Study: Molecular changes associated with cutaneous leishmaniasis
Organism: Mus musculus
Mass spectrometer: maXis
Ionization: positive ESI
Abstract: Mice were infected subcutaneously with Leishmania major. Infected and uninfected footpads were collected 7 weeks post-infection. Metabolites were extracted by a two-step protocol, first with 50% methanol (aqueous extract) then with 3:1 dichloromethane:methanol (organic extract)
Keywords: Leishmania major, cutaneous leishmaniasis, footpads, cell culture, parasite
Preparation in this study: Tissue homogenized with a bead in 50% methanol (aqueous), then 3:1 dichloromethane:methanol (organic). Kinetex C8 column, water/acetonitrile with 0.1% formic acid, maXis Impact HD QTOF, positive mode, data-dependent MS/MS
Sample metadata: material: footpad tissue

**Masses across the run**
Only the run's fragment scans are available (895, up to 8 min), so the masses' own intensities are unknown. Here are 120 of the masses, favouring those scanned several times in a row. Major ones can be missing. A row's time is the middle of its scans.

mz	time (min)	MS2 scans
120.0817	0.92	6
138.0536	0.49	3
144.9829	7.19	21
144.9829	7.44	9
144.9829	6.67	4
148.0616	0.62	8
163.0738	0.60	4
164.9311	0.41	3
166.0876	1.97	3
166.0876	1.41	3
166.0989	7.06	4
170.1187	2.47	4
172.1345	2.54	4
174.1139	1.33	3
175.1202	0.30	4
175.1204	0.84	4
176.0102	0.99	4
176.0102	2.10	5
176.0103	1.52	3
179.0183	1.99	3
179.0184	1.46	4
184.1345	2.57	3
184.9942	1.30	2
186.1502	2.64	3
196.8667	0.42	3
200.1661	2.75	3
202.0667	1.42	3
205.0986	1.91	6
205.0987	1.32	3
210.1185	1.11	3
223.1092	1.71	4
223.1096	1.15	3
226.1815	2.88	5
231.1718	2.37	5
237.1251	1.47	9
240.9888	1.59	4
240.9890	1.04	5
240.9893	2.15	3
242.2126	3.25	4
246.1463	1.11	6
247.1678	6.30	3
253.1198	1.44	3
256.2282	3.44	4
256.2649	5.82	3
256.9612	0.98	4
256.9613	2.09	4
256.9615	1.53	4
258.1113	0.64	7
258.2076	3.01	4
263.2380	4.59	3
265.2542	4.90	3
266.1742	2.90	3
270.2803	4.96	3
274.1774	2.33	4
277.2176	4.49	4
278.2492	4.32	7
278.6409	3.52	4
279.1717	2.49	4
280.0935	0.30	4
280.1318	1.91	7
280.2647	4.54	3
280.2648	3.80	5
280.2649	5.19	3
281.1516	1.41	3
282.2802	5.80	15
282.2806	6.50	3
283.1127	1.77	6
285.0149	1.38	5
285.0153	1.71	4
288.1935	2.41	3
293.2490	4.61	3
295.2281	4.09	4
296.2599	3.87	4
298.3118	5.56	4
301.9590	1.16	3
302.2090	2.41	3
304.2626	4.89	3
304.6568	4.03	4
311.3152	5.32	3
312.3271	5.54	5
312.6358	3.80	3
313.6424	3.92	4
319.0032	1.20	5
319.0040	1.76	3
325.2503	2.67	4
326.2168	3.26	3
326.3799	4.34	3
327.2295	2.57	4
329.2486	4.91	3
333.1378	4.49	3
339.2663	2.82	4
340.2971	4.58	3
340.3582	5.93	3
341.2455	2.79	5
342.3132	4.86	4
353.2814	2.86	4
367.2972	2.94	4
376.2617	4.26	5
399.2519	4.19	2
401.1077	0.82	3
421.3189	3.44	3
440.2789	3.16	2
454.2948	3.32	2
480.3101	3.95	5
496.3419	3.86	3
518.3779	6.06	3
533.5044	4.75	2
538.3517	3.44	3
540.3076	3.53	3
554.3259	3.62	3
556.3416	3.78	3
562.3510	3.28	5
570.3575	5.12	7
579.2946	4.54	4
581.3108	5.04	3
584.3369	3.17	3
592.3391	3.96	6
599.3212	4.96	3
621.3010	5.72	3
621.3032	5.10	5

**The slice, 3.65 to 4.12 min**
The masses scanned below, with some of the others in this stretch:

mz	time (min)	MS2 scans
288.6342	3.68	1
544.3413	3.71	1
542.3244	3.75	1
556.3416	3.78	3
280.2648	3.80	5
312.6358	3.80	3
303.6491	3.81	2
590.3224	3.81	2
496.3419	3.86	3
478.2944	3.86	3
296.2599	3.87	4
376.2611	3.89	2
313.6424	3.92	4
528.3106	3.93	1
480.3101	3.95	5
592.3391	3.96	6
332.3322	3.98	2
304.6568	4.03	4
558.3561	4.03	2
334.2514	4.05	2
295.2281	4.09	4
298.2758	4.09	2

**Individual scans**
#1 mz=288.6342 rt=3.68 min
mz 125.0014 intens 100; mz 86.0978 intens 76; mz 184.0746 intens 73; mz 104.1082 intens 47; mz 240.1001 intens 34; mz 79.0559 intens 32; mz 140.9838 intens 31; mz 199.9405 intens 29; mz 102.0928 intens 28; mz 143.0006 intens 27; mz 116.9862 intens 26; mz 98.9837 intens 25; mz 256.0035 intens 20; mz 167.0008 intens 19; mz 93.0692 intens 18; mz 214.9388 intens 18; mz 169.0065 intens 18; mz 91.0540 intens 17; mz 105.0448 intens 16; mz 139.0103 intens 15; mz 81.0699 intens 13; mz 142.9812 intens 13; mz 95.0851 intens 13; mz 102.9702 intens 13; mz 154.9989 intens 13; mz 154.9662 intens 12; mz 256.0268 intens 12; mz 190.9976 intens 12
Fragments with one fitting formula: 86.0978 C5H12N+, 79.0559 C6H7+. No confident formula. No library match.

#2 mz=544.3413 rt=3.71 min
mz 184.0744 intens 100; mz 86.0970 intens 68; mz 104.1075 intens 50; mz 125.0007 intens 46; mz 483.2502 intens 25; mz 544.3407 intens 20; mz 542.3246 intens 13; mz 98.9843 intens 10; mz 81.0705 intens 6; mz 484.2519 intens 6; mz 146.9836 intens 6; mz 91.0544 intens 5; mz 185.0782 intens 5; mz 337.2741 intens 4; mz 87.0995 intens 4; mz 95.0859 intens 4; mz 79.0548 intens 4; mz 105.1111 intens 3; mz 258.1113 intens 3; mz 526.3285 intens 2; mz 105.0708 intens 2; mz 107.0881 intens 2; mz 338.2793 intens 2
Tentatively the lipid LPC 20:4 (C28H50NO7P, [M+H]+). Estimated probability 0.60.
Annotated peaks:
- m/z 81.0705 C6H9+
- m/z 86.0970 C5H12N+
- m/z 91.0544 C7H7+
- m/z 98.9843 H4O4P+
- m/z 104.1075 C5H14NO+
- m/z 125.0007 C2H6O4P+
- m/z 146.9836 C4H4O4P+
- m/z 337.2741 C21H37O3+
- m/z 544.3407 precursor

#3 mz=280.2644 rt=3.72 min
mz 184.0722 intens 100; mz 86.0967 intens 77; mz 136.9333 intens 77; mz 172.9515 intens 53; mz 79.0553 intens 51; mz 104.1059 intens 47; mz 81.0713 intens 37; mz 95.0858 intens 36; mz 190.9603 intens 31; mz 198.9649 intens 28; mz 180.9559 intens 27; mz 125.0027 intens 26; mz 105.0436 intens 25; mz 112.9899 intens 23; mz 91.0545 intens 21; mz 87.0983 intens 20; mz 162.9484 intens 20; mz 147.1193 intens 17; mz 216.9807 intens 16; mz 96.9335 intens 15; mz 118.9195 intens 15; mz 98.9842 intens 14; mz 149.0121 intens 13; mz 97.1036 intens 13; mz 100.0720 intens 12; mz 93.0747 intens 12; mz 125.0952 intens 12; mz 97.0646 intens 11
Fragments with one fitting formula: 104.1059 C5H14NO+, 86.0967 C5H12N+, 81.0713 C6H9+, 79.0553 C6H7+. No confident formula. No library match.

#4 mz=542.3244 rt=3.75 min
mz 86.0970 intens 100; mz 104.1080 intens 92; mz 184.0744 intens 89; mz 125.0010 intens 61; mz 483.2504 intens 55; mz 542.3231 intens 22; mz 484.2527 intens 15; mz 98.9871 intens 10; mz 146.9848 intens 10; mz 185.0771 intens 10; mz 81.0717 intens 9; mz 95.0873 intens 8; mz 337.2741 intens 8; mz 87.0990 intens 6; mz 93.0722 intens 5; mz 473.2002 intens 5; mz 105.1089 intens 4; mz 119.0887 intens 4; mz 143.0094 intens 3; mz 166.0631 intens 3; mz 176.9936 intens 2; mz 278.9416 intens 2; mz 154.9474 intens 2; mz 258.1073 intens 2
Mass differences fit C3H9N to 483.2504. Fragments with one fitting formula: 104.1080 C5H14NO+, 95.0873 C7H11+, 86.0970 C5H12N+, 81.0717 C6H9+. No confident formula. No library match.

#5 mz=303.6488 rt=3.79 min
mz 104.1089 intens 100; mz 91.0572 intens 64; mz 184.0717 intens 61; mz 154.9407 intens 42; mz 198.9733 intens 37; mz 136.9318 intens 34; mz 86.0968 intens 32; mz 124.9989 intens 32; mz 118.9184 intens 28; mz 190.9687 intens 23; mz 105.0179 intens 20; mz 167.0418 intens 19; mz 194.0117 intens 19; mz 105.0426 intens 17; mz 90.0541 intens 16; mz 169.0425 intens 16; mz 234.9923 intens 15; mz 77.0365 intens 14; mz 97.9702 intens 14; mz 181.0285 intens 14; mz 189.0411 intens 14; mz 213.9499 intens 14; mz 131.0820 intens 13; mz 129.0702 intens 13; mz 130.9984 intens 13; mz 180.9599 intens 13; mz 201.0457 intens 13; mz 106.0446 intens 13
Fragments with one fitting formula: 90.0541 C3H8NO2+, 86.0968 C5H12N+. No confident formula. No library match.

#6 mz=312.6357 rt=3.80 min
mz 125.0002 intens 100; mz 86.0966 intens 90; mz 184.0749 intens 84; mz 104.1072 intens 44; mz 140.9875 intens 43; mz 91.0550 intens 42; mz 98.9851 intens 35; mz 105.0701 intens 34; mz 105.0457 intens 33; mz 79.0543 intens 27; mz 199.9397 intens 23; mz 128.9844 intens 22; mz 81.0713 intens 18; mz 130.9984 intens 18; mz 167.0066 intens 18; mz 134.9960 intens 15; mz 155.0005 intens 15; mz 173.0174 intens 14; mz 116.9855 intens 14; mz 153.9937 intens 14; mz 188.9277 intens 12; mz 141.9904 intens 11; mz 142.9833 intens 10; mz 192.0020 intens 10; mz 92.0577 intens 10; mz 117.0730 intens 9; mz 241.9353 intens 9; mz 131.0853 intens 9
Fragments with one fitting formula: 104.1072 C5H14NO+, 86.0966 C5H12N+, 81.0713 C6H9+. No confident formula. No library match.

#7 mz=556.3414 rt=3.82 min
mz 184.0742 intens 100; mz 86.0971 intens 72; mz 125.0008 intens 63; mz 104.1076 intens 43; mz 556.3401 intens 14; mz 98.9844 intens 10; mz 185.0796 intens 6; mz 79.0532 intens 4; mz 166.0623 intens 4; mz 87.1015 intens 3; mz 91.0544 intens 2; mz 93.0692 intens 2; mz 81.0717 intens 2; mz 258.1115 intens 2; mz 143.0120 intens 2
Level 3: LPC 21:5 | C29H50NO7P | [M+H]+. The chain is known only by its carbons and double bonds.
Annotated peaks:
- m/z 86.0971 C5H12N+
- m/z 98.9844 H4O4P+
- m/z 104.1076 C5H14NO+
- m/z 125.0008 C2H6O4P+
- m/z 556.3401 precursor

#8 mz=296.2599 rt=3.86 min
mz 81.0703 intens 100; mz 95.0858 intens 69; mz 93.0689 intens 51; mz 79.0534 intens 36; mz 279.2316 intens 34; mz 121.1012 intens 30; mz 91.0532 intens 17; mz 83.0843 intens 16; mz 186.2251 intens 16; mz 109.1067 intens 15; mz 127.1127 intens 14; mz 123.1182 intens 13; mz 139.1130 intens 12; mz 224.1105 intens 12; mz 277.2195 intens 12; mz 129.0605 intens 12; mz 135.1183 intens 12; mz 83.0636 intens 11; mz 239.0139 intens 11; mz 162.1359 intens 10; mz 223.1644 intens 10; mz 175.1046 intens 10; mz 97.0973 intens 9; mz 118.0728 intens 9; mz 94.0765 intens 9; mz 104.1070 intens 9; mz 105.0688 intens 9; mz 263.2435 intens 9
Ion formula C18H34NO2+; adduct and structure open. Estimated probability 0.98.
Annotated peaks:
- m/z 79.0534 C6H7+
- m/z 81.0703 C6H9+
- m/z 83.0843 C6H11+
- m/z 91.0532 C7H7+
- m/z 93.0689 C7H9+
- m/z 95.0858 C7H11+
- m/z 104.1070 C5H14NO+
- m/z 105.0688 C8H9+
- m/z 121.1012 C9H13+
- m/z 123.1182 C9H15+
- m/z 127.1127 C8H15O+
- m/z 135.1183 C10H15+
- m/z 139.1130 C9H15O+
- m/z 279.2316 C18H31O2+ (loss of NH3)

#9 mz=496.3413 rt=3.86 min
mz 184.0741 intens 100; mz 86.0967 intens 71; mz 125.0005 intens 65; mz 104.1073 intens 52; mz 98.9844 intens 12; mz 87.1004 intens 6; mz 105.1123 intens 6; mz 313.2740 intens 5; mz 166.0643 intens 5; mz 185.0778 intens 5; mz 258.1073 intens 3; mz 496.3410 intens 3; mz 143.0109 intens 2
[M+H]+ of LPC 16:0, C24H50NO7P (rule-based lipid annotation). The spectrum gives chain length, not branching or attachment site.
Annotated peaks:
- m/z 86.0967 C5H12N+
- m/z 98.9844 H4O4P+
- m/z 104.1073 C5H14NO+
- m/z 125.0005 C2H6O4P+
- m/z 313.2740 C19H37O3+
- m/z 496.3410 precursor

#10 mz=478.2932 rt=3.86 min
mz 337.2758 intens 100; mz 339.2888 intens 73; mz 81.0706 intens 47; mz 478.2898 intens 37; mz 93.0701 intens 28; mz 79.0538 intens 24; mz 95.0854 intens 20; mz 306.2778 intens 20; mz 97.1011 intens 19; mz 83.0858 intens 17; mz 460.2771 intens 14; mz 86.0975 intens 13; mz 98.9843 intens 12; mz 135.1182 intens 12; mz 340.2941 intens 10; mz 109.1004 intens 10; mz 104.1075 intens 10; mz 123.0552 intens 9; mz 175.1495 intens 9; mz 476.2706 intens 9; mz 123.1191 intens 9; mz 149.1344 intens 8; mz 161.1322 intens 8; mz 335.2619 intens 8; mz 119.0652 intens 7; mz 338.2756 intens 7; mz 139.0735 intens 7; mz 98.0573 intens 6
lysophosphatidylethanolamine; LPE 18:2; C23H44NO7P; [M+H]+. The chain is known only by its carbons and double bonds.
Annotated peaks:
- m/z 79.0538 C6H7+
- m/z 81.0706 C6H9+
- m/z 83.0858 C6H11+
- m/z 93.0701 C7H9+
- m/z 95.0854 C7H11+
- m/z 97.1011 C7H13+
- m/z 98.9843 H4O4P+
- m/z 109.1004 C8H13+
- m/z 135.1182 C10H15+
- m/z 149.1344 C11H17+
- m/z 161.1322 C12H17+
- m/z 175.1495 C13H19+
- m/z 306.2778 C20H36NO+
- m/z 335.2619 C21H35O3+
- m/z 337.2758 C21H37O3+
- m/z 339.2888 C21H39O3+
- m/z 478.2898 precursor

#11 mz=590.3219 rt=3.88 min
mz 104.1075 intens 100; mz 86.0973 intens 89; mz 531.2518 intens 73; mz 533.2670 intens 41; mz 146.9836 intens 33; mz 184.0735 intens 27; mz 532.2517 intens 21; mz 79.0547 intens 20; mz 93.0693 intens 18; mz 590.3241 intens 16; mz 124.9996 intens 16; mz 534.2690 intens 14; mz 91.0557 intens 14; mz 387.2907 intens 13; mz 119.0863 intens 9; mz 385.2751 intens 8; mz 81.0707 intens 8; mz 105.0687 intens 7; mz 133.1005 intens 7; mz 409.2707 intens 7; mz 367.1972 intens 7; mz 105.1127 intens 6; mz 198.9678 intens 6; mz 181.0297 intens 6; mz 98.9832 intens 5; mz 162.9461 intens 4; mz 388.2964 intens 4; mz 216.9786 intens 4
Tentatively the lipid LPC 22:6 (C30H50NO7P, [M+Na]+). Estimated probability 0.66.
Annotated peaks:
- m/z 79.0547 C6H7+
- m/z 81.0707 C6H9+
- m/z 86.0973 C5H12N+
- m/z 91.0557 C7H7+
- m/z 104.1075 C5H14NO+
- m/z 119.0863 C9H11+
- m/z 531.2518 C27H41NaO7P+ (loss of C3H9N)
- m/z 533.2670 C27H43NaO7P+ (loss of C3H7N)

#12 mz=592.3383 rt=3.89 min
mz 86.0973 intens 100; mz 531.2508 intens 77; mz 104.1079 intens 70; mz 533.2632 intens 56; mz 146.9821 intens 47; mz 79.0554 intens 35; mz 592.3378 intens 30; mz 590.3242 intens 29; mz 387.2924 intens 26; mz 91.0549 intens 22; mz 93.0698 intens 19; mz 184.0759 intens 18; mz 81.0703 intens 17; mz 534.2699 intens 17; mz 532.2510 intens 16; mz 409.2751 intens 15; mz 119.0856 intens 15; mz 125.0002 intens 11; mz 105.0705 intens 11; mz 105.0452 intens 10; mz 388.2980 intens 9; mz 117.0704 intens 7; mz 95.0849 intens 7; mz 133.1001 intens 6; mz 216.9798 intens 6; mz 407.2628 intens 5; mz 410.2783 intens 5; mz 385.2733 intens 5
C30H52NNaO7P+; most likely C30H52NO7P as [M+Na]+. No structure assigned. Estimated probability 0.94. Class: Glycerophospholipids.
Annotated peaks:
- m/z 79.0554 C6H7+
- m/z 81.0703 C6H9+
- m/z 86.0973 C5H12N+
- m/z 91.0549 C7H7+
- m/z 93.0698 C7H9+
- m/z 104.1079 C5H14NO+
- m/z 105.0705 C8H9+
- m/z 117.0704 C9H9+
- m/z 119.0856 C9H11+
- m/z 146.9821 C2H5NaO4P+
- m/z 387.2924 C25H39O3+
- m/z 407.2628 C27H35O3+
- m/z 533.2632 C27H43NaO7P+ (loss of C3H9N)
- m/z 592.3378 precursor

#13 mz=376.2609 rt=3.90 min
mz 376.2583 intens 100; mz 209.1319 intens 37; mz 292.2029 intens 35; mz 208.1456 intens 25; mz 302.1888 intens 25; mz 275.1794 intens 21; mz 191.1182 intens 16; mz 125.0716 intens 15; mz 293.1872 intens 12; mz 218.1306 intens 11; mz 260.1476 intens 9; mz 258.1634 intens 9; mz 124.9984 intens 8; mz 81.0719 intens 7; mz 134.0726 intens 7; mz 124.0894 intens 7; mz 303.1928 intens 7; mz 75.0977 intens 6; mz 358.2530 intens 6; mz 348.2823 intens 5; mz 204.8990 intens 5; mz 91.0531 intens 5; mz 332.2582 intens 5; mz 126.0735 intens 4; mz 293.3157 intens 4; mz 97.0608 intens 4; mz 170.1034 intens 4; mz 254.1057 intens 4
C21H34N3O3+; most likely C21H33N3O3 as [M+H]+. No structure assigned. Estimated probability 0.75.
Ranked candidates for C21H33N3O3 [M+H]+:
- 48% CC(C)(C)C(=O)Nc1cc(NC(=O)C(C)(C)C)cc(NC(=O)C(C)(C)C)c1
- 3% N-[3,5-bis(2-methylbutanoylamino)phenyl]-2-methylbutanamide, CCC(C)C(=O)Nc1cc(NC(=O)C(C)CC)cc(NC(=O)C(C)CC)c1
- 49% something else
Annotated peaks:
- m/z 81.0719 C6H9+
- m/z 91.0531 C7H7+
- m/z 124.9984 C4HN2O3+
- m/z 125.0716 C6H9N2O+
- m/z 134.0726 C7H8N3+
- m/z 191.1182 C11H15N2O+
- m/z 208.1456 C11H18N3O+
- m/z 258.1634 C15H20N3O+
- m/z 292.2029 C16H26N3O2+ (loss of C5H8O)
- m/z 302.1888 C17H24N3O2+ (loss of C4H10O)
- m/z 358.2530 C21H32N3O2+ (loss of H2O)
- m/z 376.2583 precursor

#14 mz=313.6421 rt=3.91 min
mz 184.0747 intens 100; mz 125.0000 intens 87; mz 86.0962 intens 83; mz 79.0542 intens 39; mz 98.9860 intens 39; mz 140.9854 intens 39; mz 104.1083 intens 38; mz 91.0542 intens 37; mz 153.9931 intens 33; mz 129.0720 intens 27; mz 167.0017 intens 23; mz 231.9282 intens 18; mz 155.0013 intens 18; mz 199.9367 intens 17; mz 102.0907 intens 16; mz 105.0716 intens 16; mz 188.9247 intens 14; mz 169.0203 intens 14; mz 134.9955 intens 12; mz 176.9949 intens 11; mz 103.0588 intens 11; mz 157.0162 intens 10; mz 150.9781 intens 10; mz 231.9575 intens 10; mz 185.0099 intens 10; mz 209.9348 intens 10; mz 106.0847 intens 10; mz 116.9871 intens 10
Fragments with one fitting formula: 106.0847 C4H12NO2+, 104.1083 C5H14NO+, 86.0962 C5H12N+. No confident formula. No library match.

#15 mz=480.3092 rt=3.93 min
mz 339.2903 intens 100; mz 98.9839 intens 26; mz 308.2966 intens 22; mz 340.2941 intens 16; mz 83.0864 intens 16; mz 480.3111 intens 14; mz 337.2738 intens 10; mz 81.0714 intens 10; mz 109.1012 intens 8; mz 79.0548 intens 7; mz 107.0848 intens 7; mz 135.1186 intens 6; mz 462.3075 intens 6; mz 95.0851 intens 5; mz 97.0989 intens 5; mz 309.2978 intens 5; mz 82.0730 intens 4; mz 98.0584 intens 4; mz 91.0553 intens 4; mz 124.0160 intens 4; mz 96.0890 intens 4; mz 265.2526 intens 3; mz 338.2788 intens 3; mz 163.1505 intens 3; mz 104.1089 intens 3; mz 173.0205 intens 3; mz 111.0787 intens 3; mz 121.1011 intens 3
lysophosphatidylethanolamine; LPE 18:1; C23H46NO7P; [M+H]+. The chain is known only by its carbons and double bonds.
Annotated peaks:
- m/z 79.0548 C6H7+
- m/z 81.0714 C6H9+
- m/z 83.0864 C6H11+
- m/z 91.0553 C7H7+
- m/z 95.0851 C7H11+
- m/z 98.0584 C5H8NO+
- m/z 98.9839 H4O4P+
- m/z 107.0848 C8H11+
- m/z 109.1012 C8H13+
- m/z 124.0160 C2H7NO3P+
- m/z 135.1186 C10H15+
- m/z 308.2966 C20H38NO+
- m/z 337.2738 C21H37O3+
- m/z 339.2903 C21H39O3+
- m/z 480.3111 precursor

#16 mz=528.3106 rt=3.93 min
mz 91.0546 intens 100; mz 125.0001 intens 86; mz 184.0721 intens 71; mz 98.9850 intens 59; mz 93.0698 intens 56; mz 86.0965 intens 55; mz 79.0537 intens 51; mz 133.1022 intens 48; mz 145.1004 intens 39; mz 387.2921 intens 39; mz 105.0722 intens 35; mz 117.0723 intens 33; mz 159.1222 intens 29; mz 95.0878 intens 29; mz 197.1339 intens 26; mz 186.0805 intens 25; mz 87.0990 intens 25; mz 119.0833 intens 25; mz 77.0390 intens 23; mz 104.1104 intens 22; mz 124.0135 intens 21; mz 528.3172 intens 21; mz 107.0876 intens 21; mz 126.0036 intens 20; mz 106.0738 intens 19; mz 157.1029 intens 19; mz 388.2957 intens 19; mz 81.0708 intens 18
Mass differences fit C2H8NO4P to 387.2921. Fragments with one fitting formula: 107.0876 C8H11+, 86.0965 C5H12N+, 81.0708 C6H9+. Ranked ion formulas (unconfirmed): C27H47NO7P+ 0.28. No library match.

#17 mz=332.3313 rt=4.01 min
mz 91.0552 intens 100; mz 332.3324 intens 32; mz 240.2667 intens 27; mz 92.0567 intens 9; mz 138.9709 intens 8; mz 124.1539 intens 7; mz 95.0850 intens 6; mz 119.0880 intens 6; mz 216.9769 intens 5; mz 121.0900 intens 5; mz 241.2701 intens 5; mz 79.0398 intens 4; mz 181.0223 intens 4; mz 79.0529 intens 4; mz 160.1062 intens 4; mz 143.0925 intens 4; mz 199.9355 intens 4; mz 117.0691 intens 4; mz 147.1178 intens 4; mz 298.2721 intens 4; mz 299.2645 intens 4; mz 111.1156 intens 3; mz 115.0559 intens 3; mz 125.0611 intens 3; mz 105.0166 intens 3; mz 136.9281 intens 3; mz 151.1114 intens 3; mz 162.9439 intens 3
Ion formula probably C23H42N+. Estimated probability 0.69. Class: Benzene and substituted derivatives.
Annotated peaks:
- m/z 91.0552 C7H7+
- m/z 95.0850 C7H11+
- m/z 240.2667 C16H34N+ (loss of C7H8)
- m/z 332.3324 precursor

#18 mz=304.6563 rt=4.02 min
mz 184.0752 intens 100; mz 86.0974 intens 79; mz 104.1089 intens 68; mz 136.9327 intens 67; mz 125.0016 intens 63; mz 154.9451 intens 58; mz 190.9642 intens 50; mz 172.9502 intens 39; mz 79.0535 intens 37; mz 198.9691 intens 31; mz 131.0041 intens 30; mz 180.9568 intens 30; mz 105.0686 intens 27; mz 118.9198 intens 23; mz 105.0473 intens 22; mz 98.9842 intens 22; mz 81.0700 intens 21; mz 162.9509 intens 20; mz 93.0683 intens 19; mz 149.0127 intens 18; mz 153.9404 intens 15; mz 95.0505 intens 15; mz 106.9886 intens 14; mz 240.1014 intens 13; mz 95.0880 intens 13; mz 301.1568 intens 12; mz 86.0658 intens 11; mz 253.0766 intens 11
Fragments with one fitting formula: 104.1089 C5H14NO+, 86.0974 C5H12N+. No confident formula. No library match.

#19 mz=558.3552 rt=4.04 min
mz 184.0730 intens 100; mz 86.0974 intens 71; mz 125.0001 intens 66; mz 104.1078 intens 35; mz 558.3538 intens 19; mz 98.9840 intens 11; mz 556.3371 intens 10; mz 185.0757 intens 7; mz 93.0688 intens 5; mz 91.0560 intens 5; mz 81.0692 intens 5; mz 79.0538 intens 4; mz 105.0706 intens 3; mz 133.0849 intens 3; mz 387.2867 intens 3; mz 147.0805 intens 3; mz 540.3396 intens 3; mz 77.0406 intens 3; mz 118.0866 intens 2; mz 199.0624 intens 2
Level 3: LPC 21:4 | C29H52NO7P | [M+H]+.
Annotated peaks:
- m/z 79.0538 C6H7+
- m/z 81.0692 C6H9+
- m/z 86.0974 C5H12N+
- m/z 91.0560 C7H7+
- m/z 93.0688 C7H9+
- m/z 98.9840 H4O4P+
- m/z 104.1078 C5H14NO+
- m/z 125.0001 C2H6O4P+
- m/z 184.0730 C5H15NO4P+
- m/z 558.3538 precursor

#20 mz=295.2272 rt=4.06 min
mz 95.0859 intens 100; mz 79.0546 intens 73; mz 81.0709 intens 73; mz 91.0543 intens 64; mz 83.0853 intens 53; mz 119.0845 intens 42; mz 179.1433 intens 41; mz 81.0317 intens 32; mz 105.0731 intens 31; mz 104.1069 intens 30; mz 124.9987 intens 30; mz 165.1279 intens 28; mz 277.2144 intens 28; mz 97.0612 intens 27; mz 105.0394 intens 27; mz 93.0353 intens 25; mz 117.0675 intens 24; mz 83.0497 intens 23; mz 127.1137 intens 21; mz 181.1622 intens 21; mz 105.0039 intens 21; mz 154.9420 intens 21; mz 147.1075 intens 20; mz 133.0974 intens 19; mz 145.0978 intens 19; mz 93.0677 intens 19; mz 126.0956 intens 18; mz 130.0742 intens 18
Ion formula C18H31O3+; adduct and structure open.

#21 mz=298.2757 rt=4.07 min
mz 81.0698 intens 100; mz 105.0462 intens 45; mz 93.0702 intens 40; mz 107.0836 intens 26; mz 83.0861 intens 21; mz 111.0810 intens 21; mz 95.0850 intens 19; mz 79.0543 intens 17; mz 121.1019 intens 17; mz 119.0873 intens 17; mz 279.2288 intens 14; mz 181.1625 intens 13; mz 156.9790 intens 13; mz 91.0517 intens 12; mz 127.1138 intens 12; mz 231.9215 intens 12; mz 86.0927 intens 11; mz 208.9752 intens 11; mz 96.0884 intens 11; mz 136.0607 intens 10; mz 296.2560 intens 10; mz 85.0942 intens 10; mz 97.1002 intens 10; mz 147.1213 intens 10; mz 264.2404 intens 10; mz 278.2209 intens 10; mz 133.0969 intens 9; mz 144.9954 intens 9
Ion formula probably C18H36NO2+. Estimated probability 0.87.
Annotated peaks:
- m/z 79.0543 C6H7+
- m/z 81.0698 C6H9+
- m/z 83.0861 C6H11+
- m/z 93.0702 C7H9+
- m/z 95.0850 C7H11+
- m/z 97.1002 C7H13+
- m/z 111.0810 C7H11O+
- m/z 119.0873 C9H11+
- m/z 121.1019 C9H13+
- m/z 127.1138 C8H15O+

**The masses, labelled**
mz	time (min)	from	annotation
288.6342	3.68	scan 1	unknown
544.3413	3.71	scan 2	tentatively LPC 20:4, C28H50NO7P [M+H]+
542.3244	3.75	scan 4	unknown
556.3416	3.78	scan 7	LPC 21:5, C29H50NO7P [M+H]+
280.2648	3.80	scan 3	unknown
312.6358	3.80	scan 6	unknown
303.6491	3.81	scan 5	unknown
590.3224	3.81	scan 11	tentatively LPC 22:6, C30H50NO7P [M+Na]+
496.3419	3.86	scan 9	LPC 16:0, C24H50NO7P [M+H]+
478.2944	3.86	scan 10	LPE 18:2, C23H44NO7P [M+H]+
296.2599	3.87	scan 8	C18H34NO2+
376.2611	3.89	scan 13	probably C21H33N3O3 [M+H]+
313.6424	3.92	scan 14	unknown
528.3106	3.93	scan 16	unknown
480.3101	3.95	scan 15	LPE 18:1, C23H46NO7P [M+H]+
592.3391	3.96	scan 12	probably C30H52NO7P [M+Na]+
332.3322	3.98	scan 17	tentatively C23H42N+
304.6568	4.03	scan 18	unknown
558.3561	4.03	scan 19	LPC 21:4, C29H52NO7P [M+H]+
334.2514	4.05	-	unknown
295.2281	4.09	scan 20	probably C18H31O3+
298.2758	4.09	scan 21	tentatively C18H36NO2+